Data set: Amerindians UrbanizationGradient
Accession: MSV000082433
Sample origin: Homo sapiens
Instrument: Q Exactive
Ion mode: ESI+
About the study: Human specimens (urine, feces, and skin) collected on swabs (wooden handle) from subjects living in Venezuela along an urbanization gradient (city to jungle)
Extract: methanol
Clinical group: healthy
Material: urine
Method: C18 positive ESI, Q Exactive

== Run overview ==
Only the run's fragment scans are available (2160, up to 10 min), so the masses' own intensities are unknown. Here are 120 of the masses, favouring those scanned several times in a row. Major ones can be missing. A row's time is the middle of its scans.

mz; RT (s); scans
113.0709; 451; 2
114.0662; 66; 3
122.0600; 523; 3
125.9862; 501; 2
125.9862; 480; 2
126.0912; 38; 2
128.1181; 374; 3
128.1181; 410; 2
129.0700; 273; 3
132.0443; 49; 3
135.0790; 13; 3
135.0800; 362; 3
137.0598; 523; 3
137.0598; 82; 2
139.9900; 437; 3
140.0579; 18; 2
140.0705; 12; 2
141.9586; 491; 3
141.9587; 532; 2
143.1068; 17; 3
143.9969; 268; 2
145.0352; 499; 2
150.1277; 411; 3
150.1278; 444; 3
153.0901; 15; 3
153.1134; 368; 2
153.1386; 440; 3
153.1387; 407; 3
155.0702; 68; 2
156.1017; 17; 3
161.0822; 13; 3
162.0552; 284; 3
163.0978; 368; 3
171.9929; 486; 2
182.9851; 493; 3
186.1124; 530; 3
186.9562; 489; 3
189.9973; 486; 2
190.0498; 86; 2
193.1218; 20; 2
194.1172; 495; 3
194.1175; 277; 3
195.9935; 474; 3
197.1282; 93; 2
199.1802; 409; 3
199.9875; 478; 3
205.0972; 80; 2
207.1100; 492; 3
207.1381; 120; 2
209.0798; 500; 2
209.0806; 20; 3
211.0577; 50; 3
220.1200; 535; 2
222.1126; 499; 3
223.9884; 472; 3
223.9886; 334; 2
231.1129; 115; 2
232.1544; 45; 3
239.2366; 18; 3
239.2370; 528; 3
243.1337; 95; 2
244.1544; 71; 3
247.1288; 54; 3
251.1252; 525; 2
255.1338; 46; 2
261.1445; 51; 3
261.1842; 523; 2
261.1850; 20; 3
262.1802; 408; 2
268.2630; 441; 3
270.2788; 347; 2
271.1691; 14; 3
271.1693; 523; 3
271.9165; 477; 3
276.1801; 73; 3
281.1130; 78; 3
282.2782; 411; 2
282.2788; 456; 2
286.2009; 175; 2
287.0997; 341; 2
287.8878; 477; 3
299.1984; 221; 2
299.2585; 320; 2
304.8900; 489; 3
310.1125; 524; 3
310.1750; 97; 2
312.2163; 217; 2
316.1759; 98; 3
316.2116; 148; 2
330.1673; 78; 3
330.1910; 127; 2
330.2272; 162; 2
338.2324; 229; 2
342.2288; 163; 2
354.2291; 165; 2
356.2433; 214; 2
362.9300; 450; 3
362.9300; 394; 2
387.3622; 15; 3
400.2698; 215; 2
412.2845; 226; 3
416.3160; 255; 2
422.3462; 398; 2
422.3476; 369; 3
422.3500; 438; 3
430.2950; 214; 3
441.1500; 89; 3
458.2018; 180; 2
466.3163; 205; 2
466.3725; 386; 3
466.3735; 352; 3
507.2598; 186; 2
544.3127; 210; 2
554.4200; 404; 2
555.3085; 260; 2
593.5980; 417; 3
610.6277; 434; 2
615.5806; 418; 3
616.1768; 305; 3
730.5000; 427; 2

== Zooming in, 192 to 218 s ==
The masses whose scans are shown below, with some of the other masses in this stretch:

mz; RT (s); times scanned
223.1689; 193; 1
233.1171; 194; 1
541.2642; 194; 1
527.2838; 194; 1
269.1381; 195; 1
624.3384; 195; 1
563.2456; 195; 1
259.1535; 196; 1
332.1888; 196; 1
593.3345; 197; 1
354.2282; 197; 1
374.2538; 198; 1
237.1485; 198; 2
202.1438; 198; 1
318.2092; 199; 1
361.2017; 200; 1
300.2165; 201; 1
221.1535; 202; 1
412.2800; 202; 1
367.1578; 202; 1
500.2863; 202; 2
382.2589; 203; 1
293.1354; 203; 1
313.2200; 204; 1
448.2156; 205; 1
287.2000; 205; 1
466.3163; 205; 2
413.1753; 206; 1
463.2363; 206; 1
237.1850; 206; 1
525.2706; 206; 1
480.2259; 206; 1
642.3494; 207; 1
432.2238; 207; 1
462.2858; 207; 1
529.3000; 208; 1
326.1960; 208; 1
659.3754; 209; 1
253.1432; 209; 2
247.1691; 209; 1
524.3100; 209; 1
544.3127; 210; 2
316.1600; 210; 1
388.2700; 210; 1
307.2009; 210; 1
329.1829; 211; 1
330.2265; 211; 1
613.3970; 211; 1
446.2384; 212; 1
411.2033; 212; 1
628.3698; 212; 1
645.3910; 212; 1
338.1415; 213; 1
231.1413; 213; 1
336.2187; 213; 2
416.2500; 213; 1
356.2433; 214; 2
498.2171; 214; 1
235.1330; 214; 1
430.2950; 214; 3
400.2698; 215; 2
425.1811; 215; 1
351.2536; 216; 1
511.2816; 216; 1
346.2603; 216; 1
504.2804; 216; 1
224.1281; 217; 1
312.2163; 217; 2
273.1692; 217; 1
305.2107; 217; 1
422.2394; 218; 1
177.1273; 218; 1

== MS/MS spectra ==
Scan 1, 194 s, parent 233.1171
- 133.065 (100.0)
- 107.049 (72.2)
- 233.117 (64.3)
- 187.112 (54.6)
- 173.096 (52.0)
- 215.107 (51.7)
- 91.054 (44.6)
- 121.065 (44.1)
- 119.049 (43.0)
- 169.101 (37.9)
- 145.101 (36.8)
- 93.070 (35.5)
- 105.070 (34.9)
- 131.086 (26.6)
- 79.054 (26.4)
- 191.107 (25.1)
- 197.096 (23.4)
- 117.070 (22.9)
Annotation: Composition C14H17O3+; not identified further.
Annotated peaks:
- 79.054: C6H7+ (loss of C8H10O3)
- 91.054: C7H7+ (loss of C7H10O3)
- 93.070: C7H9+ (loss of C7H8O3)
- 105.070: C8H9+ (loss of C6H8O3)
- 107.049: C7H7O+ (loss of C7H10O2)
- 117.070: C9H9+ (loss of C5H8O3)
- 119.049: C8H7O+ (loss of C6H10O2)
- 121.065: C8H9O+ (loss of C6H8O2)
- 131.086: C10H11+ (loss of C4H6O3)
- 133.065: C9H9O+ (loss of C5H8O2)
- 145.101: C11H13+ (loss of C3H4O3)
- 169.101: C13H13+ (loss of CH2O2 + H2O)
- 173.096: C12H13O+ (loss of C2H4O2)
- 187.112: C13H15O+ (loss of CH2O2)
- 191.107: C12H15O2+ (loss of C2H2O)
- 197.096: C14H13O+ (loss of 2 H2O)
- 215.107: C14H15O2+ (loss of H2O)
- 233.117: C14H17O3+ (precursor)

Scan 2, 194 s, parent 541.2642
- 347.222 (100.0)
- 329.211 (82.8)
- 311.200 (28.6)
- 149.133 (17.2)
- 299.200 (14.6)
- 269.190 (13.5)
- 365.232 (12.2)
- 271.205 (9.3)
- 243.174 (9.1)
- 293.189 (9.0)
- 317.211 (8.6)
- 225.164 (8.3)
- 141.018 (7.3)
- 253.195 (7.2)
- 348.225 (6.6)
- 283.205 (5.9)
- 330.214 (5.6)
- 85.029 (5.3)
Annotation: Tentatively CC12CCC(OC3OC(C(=O)O)C(O)C(O)C3O)CC1CCC1C2C(=O)CC2(C)C1CCC2(O)C(=O)CO or a related isomer (C27H40O11, [M+H]+).
Candidates for C27H40O11 [M+H]+, with the chance of each:
- CC12CCC(OC3OC(C(=O)O)C(O)C(O)C3O)CC1CCC1C2C(=O)CC2(C)C1CCC2(O)C(=O)CO: 0.33
- CC12CCC(O)CC1CCC1C2C(=O)CC2(C)C1CCC2(O)C(=O)COC1OC(C(=O)O)C(O)C(O)C1O: 0.23
- something else: 0.44
Annotated peaks:
- 85.029: C4H5O2+
- 141.018: C6H5O4+
- 149.133: C11H17+
- 225.164: C17H21+
- 243.174: C17H23O+
- 253.195: C19H25+
- 269.190: C19H25O+
- 271.205: C19H27O+
- 283.205: C20H27O+
- 293.189: C21H25O+
- 299.200: C20H27O2+
- 311.200: C21H27O2+
- 317.211: C20H29O3+
- 329.211: C21H29O3+
- 347.222: C21H31O4+ (loss of C6H10O7)
- 365.232: C21H33O5+ (loss of C6H8O6)

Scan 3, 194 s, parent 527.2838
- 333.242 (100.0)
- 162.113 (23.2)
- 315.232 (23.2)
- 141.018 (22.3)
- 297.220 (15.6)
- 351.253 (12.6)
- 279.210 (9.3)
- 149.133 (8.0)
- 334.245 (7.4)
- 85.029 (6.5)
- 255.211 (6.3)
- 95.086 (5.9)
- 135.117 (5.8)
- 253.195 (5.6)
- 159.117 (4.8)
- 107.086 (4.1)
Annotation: Ion C27H43O10+, likely [M+H]+ of C27H42O10; structure open. Class: Steroids and steroid derivatives.
Candidates for C27H42O10 [M+H]+, with the chance of each:
- CC12CC(=O)C3C(CCC4CC(OC5OC(C(=O)O)C(O)C(O)C5O)CCC43C)C1CCC2C(O)CO: 0.08
- CC12CCC(O)CC1CCC1C2CCC2(C)C1CCC2(O)C(=O)COC1OC(C(=O)O)C(O)C(O)C1O: 0.04
- something else: 0.88
Annotated peaks:
- 85.029: C4H5O2+
- 95.086: C7H11+
- 107.086: C8H11+
- 135.117: C10H15+
- 141.018: C6H5O4+
- 149.133: C11H17+
- 159.117: C12H15+
- 253.195: C19H25+
- 255.211: C19H27+
- 279.210: C21H27+
- 297.220: C21H29O+
- 315.232: C21H31O2+
- 333.242: C21H33O3+ (loss of C6H10O7)
- 351.253: C21H35O4+ (loss of C6H8O6)

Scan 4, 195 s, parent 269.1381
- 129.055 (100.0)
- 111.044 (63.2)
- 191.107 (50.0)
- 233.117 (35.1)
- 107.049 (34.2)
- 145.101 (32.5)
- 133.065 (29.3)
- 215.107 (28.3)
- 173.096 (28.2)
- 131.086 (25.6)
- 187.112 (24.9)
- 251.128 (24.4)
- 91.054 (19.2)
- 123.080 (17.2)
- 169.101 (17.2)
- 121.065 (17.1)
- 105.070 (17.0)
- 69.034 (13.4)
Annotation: Ion C14H21O5+, likely [M+H]+ of C14H20O5; structure open.
Annotated peaks:
- 69.034: C4H5O+
- 91.054: C7H7+ (loss of C7H14O5)
- 105.070: C8H9+ (loss of C6H12O5)
- 107.049: C7H7O+ (loss of C7H14O4)
- 111.044: C6H7O2+ (loss of C8H14O3)
- 121.065: C8H9O+ (loss of C6H12O4)
- 123.080: C8H11O+ (loss of C6H10O4)
- 129.055: C6H9O3+ (loss of C8H12O2)
- 131.086: C10H11+ (loss of C4H10O5)
- 133.065: C9H9O+ (loss of C5H12O4)
- 145.101: C11H13+ (loss of C3H8O5)
- 169.101: C13H13+
- 173.096: C12H13O+
- 187.112: C13H15O+
- 191.107: C12H15O2+ (loss of C2H6O3)
- 215.107: C14H15O2+ (loss of 3 H2O)
- 233.117: C14H17O3+ (loss of 2 H2O)
- 251.128: C14H19O4+ (loss of H2O)

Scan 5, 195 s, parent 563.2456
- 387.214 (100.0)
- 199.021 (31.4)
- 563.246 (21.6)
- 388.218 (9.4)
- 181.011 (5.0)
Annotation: Elutes with scan 2, and the two masses fit one molecule, C27H40O11, as [M+H]+ there and [M+Na]+ here. That would make the ion C27H40NaO11+.
Candidates for C27H40O11 [M+Na]+, with the chance of each:
- Tetrahydroaldosterone-3-glucuronide, CC12CCC(OC3OC(C(=O)O)C(O)C(O)C3O)CC1CCC1C2C2CC3(C(O)O2)C(C(=O)CO)CCC13: 0.17
- CC12CCC(O)CC1CCC1C2C(=O)CC2(C)C1CCC2(O)C(=O)COC1OC(C(=O)O)C(O)C(O)C1O: 0.12
- something else: 0.71
Annotated peaks:
- 181.011: C6H6NaO5+
- 199.021: C6H8NaO6+
- 387.214: C21H32NaO5+ (loss of C6H8O6)
- 563.246: C27H40NaO11+ (precursor)

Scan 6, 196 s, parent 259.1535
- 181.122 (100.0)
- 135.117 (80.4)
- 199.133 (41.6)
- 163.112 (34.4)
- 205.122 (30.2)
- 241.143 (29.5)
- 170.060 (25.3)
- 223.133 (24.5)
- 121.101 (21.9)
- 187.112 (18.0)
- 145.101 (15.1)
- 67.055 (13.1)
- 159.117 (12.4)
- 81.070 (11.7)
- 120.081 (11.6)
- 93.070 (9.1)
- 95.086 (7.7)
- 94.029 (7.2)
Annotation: Formula C13H22O5 ([M+H]+), rings plus double bonds: 3. No structure assigned.
Annotated peaks:
- 67.055: C5H7+ (loss of C8H16O5)
- 81.070: C6H9+ (loss of C7H14O5)
- 93.070: C7H9+ (loss of C6H14O5)
- 95.086: C7H11+ (loss of C6H12O5)
- 121.101: C9H13+ (loss of C4H10O5)
- 135.117: C10H15+ (loss of C3H8O5)
- 145.101: C11H13+
- 159.117: C12H15+
- 163.112: C11H15O+
- 181.122: C11H17O2+ (loss of C2H6O3)
- 187.112: C13H15O+
- 199.133: C11H19O3+ (loss of C2H4O2)
- 205.122: C13H17O2+ (loss of 3 H2O)
- 223.133: C13H19O3+ (loss of 2 H2O)
- 241.143: C13H21O4+ (loss of H2O)

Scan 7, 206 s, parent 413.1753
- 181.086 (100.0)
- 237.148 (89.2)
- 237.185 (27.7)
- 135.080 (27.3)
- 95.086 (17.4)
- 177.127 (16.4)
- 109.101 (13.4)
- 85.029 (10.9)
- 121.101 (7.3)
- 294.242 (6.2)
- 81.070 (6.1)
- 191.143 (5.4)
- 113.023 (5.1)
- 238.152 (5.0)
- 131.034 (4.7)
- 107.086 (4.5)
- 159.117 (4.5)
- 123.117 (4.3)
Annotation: Small ions: 121.101 C9H13+, 113.023 C5H5O3+, 109.101 C8H13+, 95.086 C7H11+, 85.029 C4H5O2+, 81.070 C6H9+. Formula candidates: C15H29N2O11+ 0.12. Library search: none.

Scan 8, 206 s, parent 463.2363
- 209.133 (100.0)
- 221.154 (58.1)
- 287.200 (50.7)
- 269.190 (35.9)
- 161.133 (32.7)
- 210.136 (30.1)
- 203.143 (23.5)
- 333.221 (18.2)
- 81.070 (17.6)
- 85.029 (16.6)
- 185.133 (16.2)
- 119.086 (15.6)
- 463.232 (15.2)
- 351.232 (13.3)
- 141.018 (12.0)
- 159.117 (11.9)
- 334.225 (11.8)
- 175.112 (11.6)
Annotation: Small ions: 161.133 C12H17+, 159.117 C12H15+, 119.086 C9H11+, 85.029 C4H5O2+, 81.070 C6H9+. Formula candidates: C24H36N2O5P+ 0.12. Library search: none.

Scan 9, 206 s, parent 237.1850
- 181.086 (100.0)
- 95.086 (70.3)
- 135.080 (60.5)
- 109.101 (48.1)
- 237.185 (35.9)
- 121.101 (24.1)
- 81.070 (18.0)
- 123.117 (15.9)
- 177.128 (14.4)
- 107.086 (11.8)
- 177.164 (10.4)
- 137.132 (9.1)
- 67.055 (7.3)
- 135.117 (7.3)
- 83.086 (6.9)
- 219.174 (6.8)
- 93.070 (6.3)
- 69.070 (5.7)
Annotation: Ion C15H25O2+, likely [M+H]+ of C15H24O2; structure open.
Candidates for C15H24O2 [M+H]+, with the chance of each:
- farnesoic acid, CC(C)=CCCC(C)=CCCC(C)=CC(=O)O: 0.08
- Sanghuanglin, C=C1CCCC(C)(C)C1CCC(C)=CC(=O)O: 0.05
- something else: 0.87
Annotated peaks:
- 67.055: C5H7+ (loss of C10H18O2)
- 69.070: C5H9+ (loss of C10H16O2)
- 81.070: C6H9+ (loss of C9H16O2)
- 83.086: C6H11+ (loss of C9H14O2)
- 93.070: C7H9+ (loss of C8H16O2)
- 95.086: C7H11+ (loss of C8H14O2)
- 107.086: C8H11+ (loss of C7H14O2)
- 109.101: C8H13+ (loss of C7H12O2)
- 121.101: C9H13+ (loss of C6H12O2)
- 123.117: C9H15+ (loss of C6H10O2)
- 135.080: C9H11O+ (loss of C6H14O)
- 135.117: C10H15+ (loss of C5H10O2)
- 137.132: C10H17+ (loss of C5H8O2)
- 177.128: C12H17O+ (loss of C3H8O)
- 177.164: C13H21+ (loss of C2H4O2)
- 219.174: C15H23O+ (loss of H2O)
- 237.185: C15H25O2+ (precursor)

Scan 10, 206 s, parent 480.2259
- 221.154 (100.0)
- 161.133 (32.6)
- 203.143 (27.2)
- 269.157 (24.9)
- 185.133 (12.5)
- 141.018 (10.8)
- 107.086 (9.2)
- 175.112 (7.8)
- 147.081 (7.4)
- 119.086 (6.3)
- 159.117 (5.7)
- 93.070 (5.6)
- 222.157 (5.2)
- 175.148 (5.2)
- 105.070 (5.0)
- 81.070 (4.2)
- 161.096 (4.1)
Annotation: Small ions: 161.133 C12H17+, 159.117 C12H15+, 119.086 C9H11+, 107.086 C8H11+, 93.070 C7H9+. No confident formula. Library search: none.

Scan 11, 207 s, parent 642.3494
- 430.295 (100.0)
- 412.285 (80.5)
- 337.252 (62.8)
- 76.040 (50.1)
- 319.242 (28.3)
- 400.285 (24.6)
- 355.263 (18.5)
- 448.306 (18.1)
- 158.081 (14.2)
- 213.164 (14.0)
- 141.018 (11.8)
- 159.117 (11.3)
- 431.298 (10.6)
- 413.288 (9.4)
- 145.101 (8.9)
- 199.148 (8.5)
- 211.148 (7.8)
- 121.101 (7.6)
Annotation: Tentatively CC(CCC(=O)NCC(=O)O)C1CCC2C3C(O)CC4CC(OC5OC(C(=O)O)C(O)C(O)C5O)CCC4(C)C3CC(O)C12C or a related isomer (C32H51NO12, [M+H]+). Class: Steroids and steroid derivatives.
Candidates for C32H51NO12 [M+H]+, with the chance of each:
- CC(CCC(=O)NCC(=O)O)C1CCC2C3C(O)CC4CC(OC5OC(C(=O)O)C(O)C(O)C5O)CCC4(C)C3CC(O)C12C: 0.09
- CC(CCC(=O)NCC(=O)O)C1CCC2C3CCC4CC(OC5OC(C(=O)O)C(O)C(O)C5O)CC(O)C4(C)C3CC(O)C12C: 0.04
- CC(CCC(=O)NCC(=O)O)C1CCC2C3C(O)CC4CC(O)CCC4(C)C3CC(OC3OC(C(=O)O)C(O)C(O)C3O)C12C (in silico): 0.03
- something else: 0.84
Annotated peaks:
- 76.040: C2H6NO2+
- 121.101: C9H13+
- 141.018: C6H5O4+
- 145.101: C11H13+
- 158.081: C7H12NO3+
- 159.117: C12H15+
- 199.148: C15H19+
- 211.148: C16H19+
- 213.164: C16H21+
- 319.242: C24H31+
- 337.252: C24H33O+
- 355.263: C24H35O2+
- 400.285: C25H38NO3+
- 412.285: C26H38NO3+
- 430.295: C26H40NO4+
- 448.306: C26H42NO5+ (loss of C6H10O7)

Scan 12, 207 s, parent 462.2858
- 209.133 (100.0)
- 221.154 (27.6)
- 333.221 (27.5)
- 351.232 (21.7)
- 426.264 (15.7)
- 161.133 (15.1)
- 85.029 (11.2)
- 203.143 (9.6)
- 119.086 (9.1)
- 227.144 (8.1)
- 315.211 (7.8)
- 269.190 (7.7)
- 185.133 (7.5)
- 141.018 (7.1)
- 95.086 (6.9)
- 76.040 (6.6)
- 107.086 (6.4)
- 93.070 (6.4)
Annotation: Ion C26H40NO6+, likely [M+H]+ of C26H39NO6; structure open.
Candidates for C26H39NO6 [M+H]+, with the chance of each:
- CC(CCC(=O)NCC(=O)O)C1CCC2C3C(O)CC4=CC(=O)CCC4(C)C3CC(O)C12C (in silico): 0.10
- something else: 0.90
Annotated peaks:
- 76.040: C2H6NO2+
- 85.029: C4H5O2+
- 93.070: C7H9+
- 95.086: C7H11+
- 107.086: C8H11+
- 119.086: C9H11+
- 141.018: C6H5O4+
- 161.133: C12H17+
- 185.133: C14H17+
- 203.143: C14H19O+
- 209.133: C16H17+
- 221.154: C14H21O2+
- 227.144: C16H19O+
- 269.190: C19H25O+ (loss of C7H15NO5)
- 315.211: C24H27+
- 333.221: C24H29O+
- 351.232: C24H31O2+
- 426.264: C26H36NO4+ (loss of 2 H2O)

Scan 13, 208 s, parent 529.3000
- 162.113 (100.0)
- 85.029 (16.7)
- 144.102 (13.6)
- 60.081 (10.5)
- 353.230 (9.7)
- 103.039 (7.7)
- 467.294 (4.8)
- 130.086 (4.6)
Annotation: Small ions: 162.113 C7H16NO3+, 144.102 C7H14NO2+, 103.039 C4H7O3+, 85.029 C4H5O2+, 60.081 C3H10N+. Often a marker: 85.029 (the acylcarnitine marker); isomers are possible. No confident formula. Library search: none.

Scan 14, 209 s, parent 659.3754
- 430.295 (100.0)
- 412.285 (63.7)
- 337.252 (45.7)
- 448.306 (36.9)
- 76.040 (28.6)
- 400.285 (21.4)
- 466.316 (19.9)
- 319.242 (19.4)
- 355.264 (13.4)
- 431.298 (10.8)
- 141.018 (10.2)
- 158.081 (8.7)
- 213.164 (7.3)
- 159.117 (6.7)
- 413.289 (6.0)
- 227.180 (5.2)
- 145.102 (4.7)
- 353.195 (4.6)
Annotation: Appears at about the same time as scan 11, and together they fit one molecule, C32H51NO12, as [M+H]+ there and [M+NH4]+ here. The ion is then C32H55N2O12+.
Candidates for C32H51NO12 [M+NH4]+, with the chance of each:
- CC(CCC(=O)NCC(=O)O)C1CCC2C3CCC4CC(OC5OC(C(=O)O)C(O)C(O)C5O)CC(O)C4(C)C3CC(O)C12C: 0.05
- CC(CCC(=O)NCC(=O)O)C1CCC2C3C(O)CC4CC(OC5OC(C(=O)O)C(O)C(O)C5O)CCC4(C)C3CC(O)C12C: 0.04
- CC(CCC(=O)NCC(=O)O)C1CCC2C3C(OC4OC(C(=O)O)C(O)C(O)C4O)C(O)C4CC(O)CCC4(C)C3CCC12C (in silico): 0.03
- something else: 0.88
Annotated peaks:
- 76.040: C2H6NO2+
- 141.018: C6H5O4+
- 145.102: C11H13+
- 158.081: C7H12NO3+
- 159.117: C12H15+
- 213.164: C16H21+
- 227.180: C17H23+
- 319.242: C24H31+
- 337.252: C24H33O+
- 353.195: C19H29O6+
- 355.264: C24H35O2+
- 400.285: C25H38NO3+
- 430.295: C26H40NO4+
- 448.306: C26H42NO5+
- 466.316: C26H44NO6+ (loss of C6H11NO6)

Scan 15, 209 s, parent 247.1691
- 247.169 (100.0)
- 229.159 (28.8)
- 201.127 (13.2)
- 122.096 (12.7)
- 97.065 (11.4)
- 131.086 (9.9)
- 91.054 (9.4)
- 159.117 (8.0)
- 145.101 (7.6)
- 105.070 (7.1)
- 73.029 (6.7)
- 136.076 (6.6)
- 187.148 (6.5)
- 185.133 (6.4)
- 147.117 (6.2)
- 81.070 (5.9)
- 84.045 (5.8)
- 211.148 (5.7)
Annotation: Composition C16H23O2+; not identified further.
Candidates for C16H24O3 [M+H-H2O]+, with the chance of each:
- dinor-OPDA, CCC=CCC1C(=O)C=CC1CCCCCC(=O)O: 0.07
- Craterellone F, C=C1C=CC2CC(C)CC(O)C2C1(C)C(=O)CCO: 0.03
- something else: 0.90
Annotated peaks:
- 73.029: C3H5O2+ (loss of C13H18)
- 81.070: C6H9+ (loss of C10H14O2)
- 91.054: C7H7+ (loss of C9H16O2)
- 97.065: C6H9O+ (loss of C10H14O)
- 105.070: C8H9+ (loss of C8H14O2)
- 131.086: C10H11+ (loss of C6H12O2)
- 145.101: C11H13+ (loss of C5H10O2)
- 147.117: C11H15+ (loss of C5H8O2)
- 159.117: C12H15+ (loss of C4H8O2)
- 185.133: C14H17+ (loss of C2H6O2)
- 187.148: C14H19+ (loss of C2H4O2)
- 201.127: C14H17O+ (loss of C2H6O)
- 211.148: C16H19+ (loss of 2 H2O)
- 229.159: C16H21O+ (loss of H2O)
- 247.169: C16H23O2+ (precursor)

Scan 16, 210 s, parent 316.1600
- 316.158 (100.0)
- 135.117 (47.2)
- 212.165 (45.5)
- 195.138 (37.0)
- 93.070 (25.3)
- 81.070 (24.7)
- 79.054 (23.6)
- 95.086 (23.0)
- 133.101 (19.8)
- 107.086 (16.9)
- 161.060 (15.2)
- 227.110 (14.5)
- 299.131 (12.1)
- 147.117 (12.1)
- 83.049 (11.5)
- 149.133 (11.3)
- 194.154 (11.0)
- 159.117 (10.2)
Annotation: Small ions: 107.086 C8H11+, 95.086 C7H11+, 93.070 C7H9+, 83.049 C5H7O+, 81.070 C6H9+, 79.054 C6H7+. No confident formula. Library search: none.

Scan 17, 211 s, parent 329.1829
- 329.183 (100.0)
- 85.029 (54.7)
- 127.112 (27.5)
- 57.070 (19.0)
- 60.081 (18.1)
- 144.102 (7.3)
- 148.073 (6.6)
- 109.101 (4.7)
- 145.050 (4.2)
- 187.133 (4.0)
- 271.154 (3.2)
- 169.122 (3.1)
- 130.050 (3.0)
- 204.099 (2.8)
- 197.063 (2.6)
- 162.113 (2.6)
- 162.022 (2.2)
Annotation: Small ions: 169.122 C10H17O2+, 144.102 C7H14NO2+, 130.050 C5H8NO3+, 127.112 C8H15O+, 109.101 C8H13+, 85.029 C4H5O2+, 60.081 C3H10N+, 57.070 C4H9+. Often a marker: 85.029 (the acylcarnitine marker); isomers are possible. No confident formula. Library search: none.

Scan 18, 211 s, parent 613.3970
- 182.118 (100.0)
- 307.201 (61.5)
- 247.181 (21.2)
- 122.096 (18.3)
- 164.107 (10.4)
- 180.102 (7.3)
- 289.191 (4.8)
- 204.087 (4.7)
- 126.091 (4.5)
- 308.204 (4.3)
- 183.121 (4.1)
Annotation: Possibly a dimer of the ion at 307.201. Small ions: 164.107 C10H14NO+, 122.096 C8H12N+. No confident formula. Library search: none.

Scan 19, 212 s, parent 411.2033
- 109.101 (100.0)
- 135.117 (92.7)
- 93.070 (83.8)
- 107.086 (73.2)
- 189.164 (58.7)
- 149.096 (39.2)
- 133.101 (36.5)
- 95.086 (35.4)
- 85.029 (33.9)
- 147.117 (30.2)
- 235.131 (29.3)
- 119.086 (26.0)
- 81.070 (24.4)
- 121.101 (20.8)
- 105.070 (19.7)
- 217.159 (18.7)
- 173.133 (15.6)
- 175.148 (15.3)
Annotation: Best ion formula, uncertain: C21H31O8+.
Annotated peaks:
- 81.070: C6H9+
- 85.029: C4H5O2+
- 93.070: C7H9+
- 95.086: C7H11+
- 105.070: C8H9+
- 107.086: C8H11+
- 109.101: C8H13+
- 119.086: C9H11+
- 121.101: C9H13+
- 133.101: C10H13+
- 135.117: C10H15+
- 147.117: C11H15+
- 149.096: C10H13O+
- 173.133: C13H17+
- 175.148: C13H19+
- 189.164: C14H21+
- 217.159: C15H21O+ (loss of C6H10O7)

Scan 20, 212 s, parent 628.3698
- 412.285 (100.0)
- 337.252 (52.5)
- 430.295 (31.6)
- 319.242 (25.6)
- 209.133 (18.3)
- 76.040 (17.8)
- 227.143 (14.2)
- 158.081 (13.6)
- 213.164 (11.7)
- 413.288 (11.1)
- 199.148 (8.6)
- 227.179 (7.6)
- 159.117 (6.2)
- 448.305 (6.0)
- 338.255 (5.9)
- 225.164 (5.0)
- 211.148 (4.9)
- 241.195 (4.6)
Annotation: Ion C32H54NO11+, likely [M+H]+ of C32H53NO11; structure open.
Candidates for C32H53NO11 [M+H]+, with the chance of each:
- CC(CCC(=O)NCC(=O)O)C1CCC2C3C(O)CC4CC(OC5OC(CO)C(O)C(O)C5O)CCC4(C)C3CC(O)C12C (in silico): 0.08
- CC(CCC(=O)NCC(=O)O)C1CCC2C3C(O)CC4CC(O)CCC4(C)C3CC(OC3OC(CO)C(O)C(O)C3O)C12C (in silico): 0.03
- something else: 0.89
Annotated peaks:
- 76.040: C2H6NO2+
- 158.081: C7H12NO3+
- 159.117: C12H15+
- 199.148: C15H19+
- 209.133: C16H17+
- 211.148: C16H19+
- 213.164: C16H21+
- 225.164: C17H21+
- 227.143: C16H19O+
- 227.179: C17H23+
- 241.195: C18H25+
- 319.242: C24H31+
- 337.252: C24H33O+
- 430.295: C26H40NO4+ (loss of C6H14O7)
- 448.305: C26H42NO5+ (loss of C6H12O6)

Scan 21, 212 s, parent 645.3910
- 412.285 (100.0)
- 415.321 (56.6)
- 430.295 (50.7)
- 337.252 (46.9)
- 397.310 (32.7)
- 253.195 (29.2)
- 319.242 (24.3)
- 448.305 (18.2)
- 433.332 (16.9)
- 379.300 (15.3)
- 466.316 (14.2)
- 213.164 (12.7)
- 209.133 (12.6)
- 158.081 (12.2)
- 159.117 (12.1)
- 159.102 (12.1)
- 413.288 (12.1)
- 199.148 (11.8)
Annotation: Small ions: 159.117 C12H15+, 159.102 C8H15O3+, 158.081 C7H12NO3+. No confident formula. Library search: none.

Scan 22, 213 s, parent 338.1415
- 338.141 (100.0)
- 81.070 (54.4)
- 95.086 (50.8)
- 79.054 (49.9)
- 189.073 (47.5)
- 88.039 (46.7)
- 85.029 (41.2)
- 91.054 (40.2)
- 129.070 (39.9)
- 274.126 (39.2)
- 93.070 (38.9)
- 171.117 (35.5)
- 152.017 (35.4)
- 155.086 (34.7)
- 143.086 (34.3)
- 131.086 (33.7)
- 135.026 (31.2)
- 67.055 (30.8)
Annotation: Composition C17H24NO4S+; not identified further.
Annotated peaks:
- 67.055: C5H7+
- 79.054: C6H7+
- 81.070: C6H9+
- 85.029: C4H5O2+
- 88.039: C3H6NO2+
- 91.054: C7H7+
- 93.070: C7H9+
- 95.086: C7H11+
- 129.070: C10H9+
- 131.086: C10H11+
- 135.026: C8H7S+
- 143.086: C11H11+ (loss of C6H13NO4S)
- 152.017: C7H6NOS+ (loss of C10H18O3)
- 155.086: C12H11+ (loss of C5H13NO4S)
- 171.117: C13H15+ (loss of C4H9NO4S)
- 189.073: C12H13S+ (loss of C5H11NO4)
- 274.126: C16H20NOS+ (loss of CH2O2 + H2O)
- 338.141: C17H24NO4S+ (precursor)

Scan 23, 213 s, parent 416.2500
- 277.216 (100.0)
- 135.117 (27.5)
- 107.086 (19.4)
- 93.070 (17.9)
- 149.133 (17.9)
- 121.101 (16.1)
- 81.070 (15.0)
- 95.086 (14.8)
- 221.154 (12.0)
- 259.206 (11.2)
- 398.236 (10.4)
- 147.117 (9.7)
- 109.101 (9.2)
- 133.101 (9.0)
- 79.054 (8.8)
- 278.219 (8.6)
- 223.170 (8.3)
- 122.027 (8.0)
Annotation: Small ions: 149.133 C11H17+, 147.117 C11H15+, 135.117 C10H15+, 133.101 C10H13+, 121.101 C9H13+, 109.101 C8H13+, 107.086 C8H11+, 95.086 C7H11+, 93.070 C7H9+, 81.070 C6H9+, 79.054 C6H7+. No confident formula. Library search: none.

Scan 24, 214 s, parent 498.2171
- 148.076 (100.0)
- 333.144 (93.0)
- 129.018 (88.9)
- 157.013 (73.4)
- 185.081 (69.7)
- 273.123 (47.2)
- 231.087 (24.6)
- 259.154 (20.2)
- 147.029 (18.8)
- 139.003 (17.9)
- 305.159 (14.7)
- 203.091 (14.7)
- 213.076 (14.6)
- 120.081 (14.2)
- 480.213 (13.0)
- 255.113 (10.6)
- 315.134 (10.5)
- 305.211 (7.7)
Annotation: Composition C20H36NO13+; not identified further. This scan alone may not settle the call.
Annotated peaks:
- 129.018: C5H5O4+
- 147.029: C5H7O5+
- 157.013: C6H5O5+
- 185.081: C9H13O4+
- 203.091: C9H15O5+
- 213.076: C10H13O5+
- 231.087: C10H15O6+
- 259.154: C13H23O5+
- 305.159: C14H25O7+ (loss of C6H11NO6)
- 305.211: C19H29O3+

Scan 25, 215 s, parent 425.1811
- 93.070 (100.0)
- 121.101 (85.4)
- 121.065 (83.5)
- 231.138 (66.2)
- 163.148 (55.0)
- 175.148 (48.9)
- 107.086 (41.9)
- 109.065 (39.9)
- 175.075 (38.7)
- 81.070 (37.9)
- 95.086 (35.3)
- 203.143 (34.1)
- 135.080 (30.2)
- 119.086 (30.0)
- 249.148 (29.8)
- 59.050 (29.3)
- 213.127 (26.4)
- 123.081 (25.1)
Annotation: Best ion formula, uncertain: C21H29O9+.
Annotated peaks:
- 59.050: C3H7O+
- 81.070: C6H9+
- 93.070: C7H9+
- 95.086: C7H11+
- 107.086: C8H11+
- 109.065: C7H9O+
- 119.086: C9H11+
- 121.065: C8H9O+
- 121.101: C9H13+
- 123.081: C8H11O+
- 135.080: C9H11O+
- 163.148: C12H19+
- 175.075: C11H11O2+
- 175.148: C13H19+
- 203.143: C14H19O+
- 213.127: C15H17O+
- 231.138: C15H19O2+ (loss of C6H10O7)
- 249.148: C15H21O3+ (loss of C6H8O6)

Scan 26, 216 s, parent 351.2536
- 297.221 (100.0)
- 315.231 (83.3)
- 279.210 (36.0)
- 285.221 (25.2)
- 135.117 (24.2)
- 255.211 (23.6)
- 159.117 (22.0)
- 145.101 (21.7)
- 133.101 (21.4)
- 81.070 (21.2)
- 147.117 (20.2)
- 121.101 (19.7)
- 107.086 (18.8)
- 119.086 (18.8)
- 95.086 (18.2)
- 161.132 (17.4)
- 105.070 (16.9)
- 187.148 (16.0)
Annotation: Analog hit: 5beta-Bufol | CC(CCCC(C)(O)CO)C1CCC2C3C(O)CC4CC(O)CCC4(C)C3CC(O)C12C | [M+H-H2O]+ | delta -84.0939 | -C6H12. (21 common, 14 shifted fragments) That gives C21H35O4+. The formula is firmer than the structure.
Annotated peaks:
- 95.086: C7H11+
- 105.070: C8H9+
- 107.086: C8H11+
- 119.086: C9H11+
- 121.101: C9H13+
- 133.101: C10H13+
- 135.117: C10H15+
- 145.101: C11H13+
- 147.117: C11H15+
- 159.117: C12H15+ (loss of C9H20O4)
- 161.132: C12H17+ (loss of C9H18O4)
- 187.148: C14H19+ (loss of C7H16O4)
- 255.211: C19H27+
- 279.210: C21H27+
- 297.221: C21H29O+ (loss of 3 H2O)
- 315.231: C21H31O2+ (loss of 2 H2O)

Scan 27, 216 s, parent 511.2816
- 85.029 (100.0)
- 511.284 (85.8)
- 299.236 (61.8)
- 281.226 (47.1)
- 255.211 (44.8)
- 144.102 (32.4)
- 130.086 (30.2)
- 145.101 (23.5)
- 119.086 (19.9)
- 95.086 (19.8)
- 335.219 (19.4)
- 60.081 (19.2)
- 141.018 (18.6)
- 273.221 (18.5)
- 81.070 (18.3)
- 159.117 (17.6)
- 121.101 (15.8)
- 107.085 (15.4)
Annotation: Small ions: 159.117 C12H15+, 145.101 C11H13+, 144.102 C7H14NO2+, 130.086 C6H12NO2+, 121.101 C9H13+, 119.086 C9H11+, 107.085 C8H11+, 95.086 C7H11+, 85.029 C4H5O2+, 81.070 C6H9+, 60.081 C3H10N+. Often a marker: 85.029 (the acylcarnitine marker); isomers are possible. Formula candidates: C29H39N2O6+ 0.12. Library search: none.

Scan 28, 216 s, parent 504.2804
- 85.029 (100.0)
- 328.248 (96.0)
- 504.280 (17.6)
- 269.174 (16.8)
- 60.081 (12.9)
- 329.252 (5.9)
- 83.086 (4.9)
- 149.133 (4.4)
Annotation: Best ion formula, uncertain: C24H42NO10+. This scan alone may not settle the call.
Annotated peaks:
- 60.081: C3H10N+
- 83.086: C6H11+
- 85.029: C4H5O2+
- 149.133: C11H17+
- 269.174: C15H25O4+
- 328.248: C18H34NO4+ (loss of C6H8O6)
- 504.280: C24H42NO10+ (precursor)

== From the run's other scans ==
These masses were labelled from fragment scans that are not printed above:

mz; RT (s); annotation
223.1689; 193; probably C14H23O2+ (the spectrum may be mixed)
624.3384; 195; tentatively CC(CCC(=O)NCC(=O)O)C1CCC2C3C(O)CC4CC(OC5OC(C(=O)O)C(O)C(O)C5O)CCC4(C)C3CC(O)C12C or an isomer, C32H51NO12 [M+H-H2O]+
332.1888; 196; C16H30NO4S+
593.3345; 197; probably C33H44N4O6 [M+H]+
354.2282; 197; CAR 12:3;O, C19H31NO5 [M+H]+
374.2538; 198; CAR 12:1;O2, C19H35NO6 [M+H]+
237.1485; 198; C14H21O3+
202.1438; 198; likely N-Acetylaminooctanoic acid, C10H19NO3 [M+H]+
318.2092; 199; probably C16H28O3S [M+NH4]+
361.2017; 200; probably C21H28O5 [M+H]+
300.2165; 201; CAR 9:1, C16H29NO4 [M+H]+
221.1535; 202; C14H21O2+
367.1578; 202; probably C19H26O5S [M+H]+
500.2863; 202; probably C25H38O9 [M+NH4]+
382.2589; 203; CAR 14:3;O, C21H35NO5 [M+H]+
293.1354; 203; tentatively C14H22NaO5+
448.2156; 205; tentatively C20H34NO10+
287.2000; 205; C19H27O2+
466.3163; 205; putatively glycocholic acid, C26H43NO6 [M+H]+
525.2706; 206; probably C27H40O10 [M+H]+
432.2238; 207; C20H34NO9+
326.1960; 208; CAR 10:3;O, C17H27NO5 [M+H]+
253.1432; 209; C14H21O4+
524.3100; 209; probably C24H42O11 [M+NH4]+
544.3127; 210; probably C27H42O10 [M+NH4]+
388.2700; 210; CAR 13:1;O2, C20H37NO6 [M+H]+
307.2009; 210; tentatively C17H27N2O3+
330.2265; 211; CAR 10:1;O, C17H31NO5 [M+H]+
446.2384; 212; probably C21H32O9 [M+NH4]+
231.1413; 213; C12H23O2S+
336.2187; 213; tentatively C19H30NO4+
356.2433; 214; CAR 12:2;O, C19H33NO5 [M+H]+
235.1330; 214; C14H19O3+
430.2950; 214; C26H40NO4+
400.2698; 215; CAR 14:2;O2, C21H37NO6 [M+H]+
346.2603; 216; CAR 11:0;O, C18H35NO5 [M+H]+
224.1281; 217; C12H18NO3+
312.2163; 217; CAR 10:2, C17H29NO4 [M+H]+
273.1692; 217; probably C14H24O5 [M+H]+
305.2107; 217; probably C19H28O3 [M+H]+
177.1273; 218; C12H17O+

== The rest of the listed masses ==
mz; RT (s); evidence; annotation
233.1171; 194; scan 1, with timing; probably [M+H-2H2O]+ of the molecule that gives 269.1381 (C14H20O5)
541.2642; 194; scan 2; tentatively CC12CCC(OC3OC(C(=O)O)C(O)C(O)C3O)CC1CCC1C2C(=O)CC2(C)C1CCC2(O)C(=O)CO or an isomer, C27H40O11 [M+H]+
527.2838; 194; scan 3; probably C27H42O10 [M+H]+
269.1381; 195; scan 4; probably C14H20O5 [M+H]+
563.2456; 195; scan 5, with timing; probably [M+Na]+ of the molecule that gives 541.2642 (C27H40O11)
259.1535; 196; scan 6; probably C13H22O5 [M+H]+
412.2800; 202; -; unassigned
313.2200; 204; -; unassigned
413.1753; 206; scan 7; unassigned
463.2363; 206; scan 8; unassigned
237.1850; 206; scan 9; probably C15H24O2 [M+H]+
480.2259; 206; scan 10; unassigned
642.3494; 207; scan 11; tentatively CC(CCC(=O)NCC(=O)O)C1CCC2C3C(O)CC4CC(OC5OC(C(=O)O)C(O)C(O)C5O)CCC4(C)C3CC(O)C12C or an isomer, C32H51NO12 [M+H]+
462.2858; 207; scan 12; probably C26H39NO6 [M+H]+
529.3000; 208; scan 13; unassigned
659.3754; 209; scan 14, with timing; probably [M+NH4]+ of the molecule that gives 642.3494 (C32H51NO12)
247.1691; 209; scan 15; C16H23O2+
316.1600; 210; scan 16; unassigned
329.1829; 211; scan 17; unassigned
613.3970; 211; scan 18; unassigned
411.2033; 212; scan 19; tentatively C21H31O8+
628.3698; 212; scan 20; probably C32H53NO11 [M+H]+
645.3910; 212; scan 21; unassigned
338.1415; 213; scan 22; C17H24NO4S+
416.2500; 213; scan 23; unassigned
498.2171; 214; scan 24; probably C20H36NO13+
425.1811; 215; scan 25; tentatively C21H29O9+
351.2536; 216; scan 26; C21H35O4+
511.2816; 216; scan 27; unassigned
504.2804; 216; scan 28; tentatively C24H42NO10+
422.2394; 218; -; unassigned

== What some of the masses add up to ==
- At 194 s, 2 masses probably come from one molecule, tentatively CC12CCC(OC3OC(C(=O)O)C(O)C(O)C3O)CC1CCC1C2C(=O)CC2(C)C1CCC2(O)C(=O)CO or an isomer (C27H40O11): 541.2642 [M+H]+ and 563.2456 [M+Na]+.
- At 195 s, 2 masses probably come from one molecule, C14H20O5: 269.1381 [M+H]+ and 233.1171 [M+H-2H2O]+.
- At 207 s, 2 masses probably come from one molecule, tentatively CC(CCC(=O)NCC(=O)O)C1CCC2C3C(O)CC4CC(OC5OC(C(=O)O)C(O)C(O)C5O)CCC4(C)C3CC(O)C12C or an isomer (C32H51NO12): 642.3494 [M+H]+ and 659.3754 [M+NH4]+.